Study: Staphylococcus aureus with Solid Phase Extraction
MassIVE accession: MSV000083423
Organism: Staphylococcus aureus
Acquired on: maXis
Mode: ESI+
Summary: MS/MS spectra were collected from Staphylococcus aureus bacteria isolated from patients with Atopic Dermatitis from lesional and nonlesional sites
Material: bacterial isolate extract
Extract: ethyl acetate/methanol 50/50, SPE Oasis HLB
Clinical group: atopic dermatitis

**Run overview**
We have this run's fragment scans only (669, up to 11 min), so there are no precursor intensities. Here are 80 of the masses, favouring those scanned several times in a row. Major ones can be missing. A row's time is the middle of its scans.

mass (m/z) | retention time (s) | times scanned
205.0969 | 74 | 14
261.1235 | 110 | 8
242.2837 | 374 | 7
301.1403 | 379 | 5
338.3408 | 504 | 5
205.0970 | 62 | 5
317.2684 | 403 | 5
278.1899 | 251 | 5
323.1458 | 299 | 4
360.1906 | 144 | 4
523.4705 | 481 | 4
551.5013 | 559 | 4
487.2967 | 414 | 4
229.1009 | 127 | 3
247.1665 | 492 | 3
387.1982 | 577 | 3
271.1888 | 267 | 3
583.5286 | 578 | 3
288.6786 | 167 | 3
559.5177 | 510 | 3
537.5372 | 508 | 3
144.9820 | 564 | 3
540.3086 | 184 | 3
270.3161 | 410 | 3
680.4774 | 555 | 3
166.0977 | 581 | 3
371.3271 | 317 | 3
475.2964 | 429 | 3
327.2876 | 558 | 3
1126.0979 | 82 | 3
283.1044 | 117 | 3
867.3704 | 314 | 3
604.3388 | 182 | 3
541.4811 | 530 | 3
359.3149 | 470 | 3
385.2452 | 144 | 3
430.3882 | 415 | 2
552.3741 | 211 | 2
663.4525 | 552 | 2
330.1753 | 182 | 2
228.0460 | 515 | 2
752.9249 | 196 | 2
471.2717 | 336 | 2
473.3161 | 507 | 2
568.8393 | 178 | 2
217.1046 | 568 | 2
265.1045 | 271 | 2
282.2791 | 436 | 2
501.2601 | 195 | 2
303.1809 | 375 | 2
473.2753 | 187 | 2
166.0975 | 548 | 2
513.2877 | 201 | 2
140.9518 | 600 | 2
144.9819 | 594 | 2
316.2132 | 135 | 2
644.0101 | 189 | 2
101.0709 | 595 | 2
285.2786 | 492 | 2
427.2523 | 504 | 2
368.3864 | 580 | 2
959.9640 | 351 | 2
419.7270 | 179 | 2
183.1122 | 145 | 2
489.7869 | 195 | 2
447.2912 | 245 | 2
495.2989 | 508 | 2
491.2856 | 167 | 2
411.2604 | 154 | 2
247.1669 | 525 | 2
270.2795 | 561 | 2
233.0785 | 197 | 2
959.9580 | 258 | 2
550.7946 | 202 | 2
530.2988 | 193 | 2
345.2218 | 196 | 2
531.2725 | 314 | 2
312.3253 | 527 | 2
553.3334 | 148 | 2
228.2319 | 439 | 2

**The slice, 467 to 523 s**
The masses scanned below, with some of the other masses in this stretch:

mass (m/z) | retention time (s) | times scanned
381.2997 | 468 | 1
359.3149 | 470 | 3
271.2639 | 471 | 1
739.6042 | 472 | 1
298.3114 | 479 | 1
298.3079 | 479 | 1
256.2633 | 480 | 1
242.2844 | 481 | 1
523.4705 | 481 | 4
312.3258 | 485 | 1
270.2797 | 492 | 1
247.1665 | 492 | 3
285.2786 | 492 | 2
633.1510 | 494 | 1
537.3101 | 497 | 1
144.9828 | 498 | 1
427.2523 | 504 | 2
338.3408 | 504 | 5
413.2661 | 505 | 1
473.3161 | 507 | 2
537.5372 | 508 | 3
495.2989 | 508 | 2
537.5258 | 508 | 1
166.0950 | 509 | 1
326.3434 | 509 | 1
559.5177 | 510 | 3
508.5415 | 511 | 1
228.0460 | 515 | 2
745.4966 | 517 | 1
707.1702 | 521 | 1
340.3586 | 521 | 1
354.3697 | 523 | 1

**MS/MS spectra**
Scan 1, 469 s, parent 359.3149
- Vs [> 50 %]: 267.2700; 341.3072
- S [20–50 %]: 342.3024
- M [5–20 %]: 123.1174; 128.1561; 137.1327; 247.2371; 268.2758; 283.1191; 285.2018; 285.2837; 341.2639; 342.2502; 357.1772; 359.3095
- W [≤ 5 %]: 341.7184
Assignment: Tentatively the lipid MG 18:0 (C21H42O4, [M+H]+).
Peak assignments:
- 123.1174 = C9H15+
- 137.1327 = C10H17+
- 267.2700 = C18H35O+ (loss of C3H8O3)
- 341.3072 = C21H41O3+ (loss of H2O)

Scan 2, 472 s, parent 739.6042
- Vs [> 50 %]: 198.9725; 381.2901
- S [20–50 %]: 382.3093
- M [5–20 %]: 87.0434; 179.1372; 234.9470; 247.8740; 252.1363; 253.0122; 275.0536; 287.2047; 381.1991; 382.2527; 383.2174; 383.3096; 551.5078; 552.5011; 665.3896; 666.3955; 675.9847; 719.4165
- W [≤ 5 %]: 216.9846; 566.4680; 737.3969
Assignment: Elutes with scan 1, and together they fit one molecule, C21H42O4, as [M+H]+ there and [2M+Na]+ here. That would make the ion C42H84NaO8+.

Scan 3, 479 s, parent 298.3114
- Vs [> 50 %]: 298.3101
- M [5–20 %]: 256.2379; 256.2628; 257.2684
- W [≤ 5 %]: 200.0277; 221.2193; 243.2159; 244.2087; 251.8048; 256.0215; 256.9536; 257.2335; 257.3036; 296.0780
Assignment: The ion is C19H40NO+. A better scan would help confirm this.

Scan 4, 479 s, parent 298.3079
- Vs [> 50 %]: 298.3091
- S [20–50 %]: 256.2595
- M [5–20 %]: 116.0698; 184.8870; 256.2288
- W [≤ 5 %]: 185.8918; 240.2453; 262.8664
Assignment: The ion is C19H40NO+. A better scan would help confirm this.

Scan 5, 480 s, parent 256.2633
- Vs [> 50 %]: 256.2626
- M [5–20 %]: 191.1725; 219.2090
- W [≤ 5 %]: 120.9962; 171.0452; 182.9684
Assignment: Best ion formula, uncertain: C16H34NO+.

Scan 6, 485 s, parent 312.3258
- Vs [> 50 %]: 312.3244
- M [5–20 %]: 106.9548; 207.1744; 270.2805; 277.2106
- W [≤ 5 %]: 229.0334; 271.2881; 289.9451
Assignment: Best ion formula, uncertain: C20H42NO+.

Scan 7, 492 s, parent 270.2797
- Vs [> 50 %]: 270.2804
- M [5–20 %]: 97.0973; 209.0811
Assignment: Best ion formula, uncertain: C17H36NO+. A better scan would help confirm this.

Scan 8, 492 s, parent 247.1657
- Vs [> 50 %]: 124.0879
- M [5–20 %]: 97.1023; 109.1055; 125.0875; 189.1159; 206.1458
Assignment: Best ion formula, uncertain: C16H23O2+. A better scan would help confirm this.
Peak assignments:
- 97.1023 = C7H13+

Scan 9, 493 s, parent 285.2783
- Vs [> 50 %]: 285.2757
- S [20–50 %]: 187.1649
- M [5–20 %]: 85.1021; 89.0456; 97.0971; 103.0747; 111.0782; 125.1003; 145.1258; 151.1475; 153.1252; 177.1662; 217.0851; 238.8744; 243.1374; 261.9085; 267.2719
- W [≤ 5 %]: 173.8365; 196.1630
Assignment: The ion is C18H37O2+.

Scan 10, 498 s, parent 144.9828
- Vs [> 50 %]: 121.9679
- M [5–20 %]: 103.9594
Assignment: The ion is C5H2N2NaS+. A better scan would help confirm this. Much of the strong signal is not assigned to this ion.

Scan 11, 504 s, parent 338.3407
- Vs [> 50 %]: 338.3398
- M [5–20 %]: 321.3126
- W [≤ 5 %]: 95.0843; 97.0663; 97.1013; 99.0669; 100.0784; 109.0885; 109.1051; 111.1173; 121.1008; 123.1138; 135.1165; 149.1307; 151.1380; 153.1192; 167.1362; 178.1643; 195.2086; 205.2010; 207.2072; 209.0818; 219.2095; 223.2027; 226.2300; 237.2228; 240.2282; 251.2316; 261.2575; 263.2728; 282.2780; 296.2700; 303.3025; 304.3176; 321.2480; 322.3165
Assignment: Ion C22H44NO+, likely [M+H]+ of C22H43NO; structure open.
Peak assignments:
- 95.0843 = C7H11+
- 97.1013 = C7H13+
- 111.1173 = C8H15+
- 121.1008 = C9H13+
- 135.1165 = C10H15+
- 149.1307 = C11H17+
- 195.2086 = C14H27+
- 223.2027 = C15H27O+
- 237.2228 = C16H29O+
- 261.2575 = C19H33+
- 263.2728 = C19H35+ (loss of C3H9NO)
- 282.2780 = C18H36NO+ (loss of C4H8)
- 303.3025 = C22H39+ (loss of H2O + NH3)
- 321.3126 = C22H41O+ (loss of NH3)
- 338.3398 = C22H44NO+ (precursor)

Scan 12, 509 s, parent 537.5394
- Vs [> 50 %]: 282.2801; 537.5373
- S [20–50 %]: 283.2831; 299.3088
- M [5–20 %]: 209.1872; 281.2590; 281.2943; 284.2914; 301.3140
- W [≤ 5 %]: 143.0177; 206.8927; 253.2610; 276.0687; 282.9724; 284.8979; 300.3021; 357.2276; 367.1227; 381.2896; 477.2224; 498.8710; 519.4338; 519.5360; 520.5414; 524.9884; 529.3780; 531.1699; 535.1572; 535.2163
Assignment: Tentatively N-[2-(hexadecanoylamino)ethyl]hexadecanamide, CCCCCCCCCCCCCCCC(=O)NCCNC(=O)CCCCCCCCCCCCCCC or a related isomer (C34H68N2O2, [M+H]+). Class: Fatty Acyls.
Peak assignments:
- 209.1872 = C14H25O+
- 281.2590 = C17H33N2O+
- 281.2943 = C18H37N2+
- 282.2801 = C18H36NO+
- 284.2914 = C18H38NO+
- 537.5373 = C34H69N2O2+ (precursor)

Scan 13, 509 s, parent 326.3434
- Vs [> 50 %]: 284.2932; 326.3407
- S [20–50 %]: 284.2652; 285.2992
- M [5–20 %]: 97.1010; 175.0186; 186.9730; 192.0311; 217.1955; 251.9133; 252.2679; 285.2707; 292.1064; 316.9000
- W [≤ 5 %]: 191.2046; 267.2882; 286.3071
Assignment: Best ion formula, uncertain: C21H44NO+. A better scan would help confirm this.
Possible structures for C21H43NO [M+H]+ (probability):
- 0.22 N-propan-2-yloctadecanamide, CCCCCCCCCCCCCCCCCC(=O)NC(C)C
- 0.08 16-methyl-N-propan-2-ylheptadecanamide, CC(C)CCCCCCCCCCCCCCC(=O)NC(C)C
- 0.70 other
Peak assignments:
- 97.1010 = C7H13+
- 252.2679 = C17H34N+ (loss of C4H10O)
- 284.2932 = C18H38NO+ (loss of C3H6)
- 286.3071 = C18H40NO+ (loss of C3H4)
- 326.3407 = C21H44NO+ (precursor)

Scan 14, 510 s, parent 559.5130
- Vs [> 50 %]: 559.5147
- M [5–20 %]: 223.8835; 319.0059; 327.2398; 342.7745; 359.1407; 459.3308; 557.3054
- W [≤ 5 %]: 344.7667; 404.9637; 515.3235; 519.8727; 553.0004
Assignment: Comes out with scan 12, and the two masses fit one molecule, C34H68N2O2, as [M+H]+ there and [M+Na]+ here. The ion is then C34H68N2NaO2+.

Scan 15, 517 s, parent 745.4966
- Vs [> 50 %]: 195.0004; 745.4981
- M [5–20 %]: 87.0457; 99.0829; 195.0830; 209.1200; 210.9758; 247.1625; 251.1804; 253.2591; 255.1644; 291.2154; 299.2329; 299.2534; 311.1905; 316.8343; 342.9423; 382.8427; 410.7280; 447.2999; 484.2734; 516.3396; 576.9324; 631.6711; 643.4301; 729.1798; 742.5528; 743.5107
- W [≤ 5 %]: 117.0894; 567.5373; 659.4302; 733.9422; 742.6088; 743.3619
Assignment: Best ion formula, uncertain: C38H75NaO10P+.

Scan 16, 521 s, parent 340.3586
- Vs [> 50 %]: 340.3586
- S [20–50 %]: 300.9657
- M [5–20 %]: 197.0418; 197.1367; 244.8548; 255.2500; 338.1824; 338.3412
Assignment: Best ion formula, uncertain: C22H46NO+. A better scan would help confirm this.

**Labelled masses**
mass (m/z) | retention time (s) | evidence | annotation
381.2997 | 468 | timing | probably [M+Na]+ of the molecule that gives 359.3149 (tentatively MG 18:0)
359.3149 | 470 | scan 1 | tentatively MG 18:0, C21H42O4 [M+H]+
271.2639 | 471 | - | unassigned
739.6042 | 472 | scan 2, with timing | probably [2M+Na]+ of the molecule that gives 359.3149 (tentatively MG 18:0)
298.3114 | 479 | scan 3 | probably C19H40NO+
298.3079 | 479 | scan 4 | probably C19H40NO+
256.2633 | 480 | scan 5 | tentatively C16H34NO+
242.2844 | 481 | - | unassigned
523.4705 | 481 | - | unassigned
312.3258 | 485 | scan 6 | tentatively C20H42NO+
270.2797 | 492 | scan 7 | tentatively C17H36NO+
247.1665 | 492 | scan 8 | tentatively C16H23O2+
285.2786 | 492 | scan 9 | probably C18H37O2+
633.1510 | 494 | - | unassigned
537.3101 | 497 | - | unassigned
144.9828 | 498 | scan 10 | probably C5H2N2NaS+ (the spectrum may be mixed)
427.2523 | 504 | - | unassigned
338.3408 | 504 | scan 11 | probably C22H43NO [M+H]+
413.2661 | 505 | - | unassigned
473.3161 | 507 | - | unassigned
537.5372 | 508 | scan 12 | tentatively N-[2-(hexadecanoylamino)ethyl]hexadecanamide or an isomer, C34H68N2O2 [M+H]+, usually a lab contaminant
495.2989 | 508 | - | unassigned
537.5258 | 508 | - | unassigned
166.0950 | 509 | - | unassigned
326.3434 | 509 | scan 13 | tentatively C21H44NO+
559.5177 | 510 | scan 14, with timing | probably [M+Na]+ of the molecule that gives 537.5372 (tentatively N-[2-(hexadecanoylamino)ethyl]hexadecanamide or an isomer), usually a lab contaminant
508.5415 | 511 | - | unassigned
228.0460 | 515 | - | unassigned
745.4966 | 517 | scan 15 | tentatively C38H75NaO10P+
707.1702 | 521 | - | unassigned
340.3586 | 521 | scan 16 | tentatively C22H46NO+
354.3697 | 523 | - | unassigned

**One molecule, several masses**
- At 470 s, 3 masses probably come from one molecule, tentatively MG 18:0 (C21H42O4): 359.3149 [M+H]+, 381.2997 [M+Na]+ and 739.6042 [2M+Na]+.
- At 508 s, 2 masses probably come from one molecule, tentatively N-[2-(hexadecanoylamino)ethyl]hexadecanamide or an isomer (C34H68N2O2), usually a lab contaminant: 537.5372 [M+H]+ and 559.5177 [M+Na]+.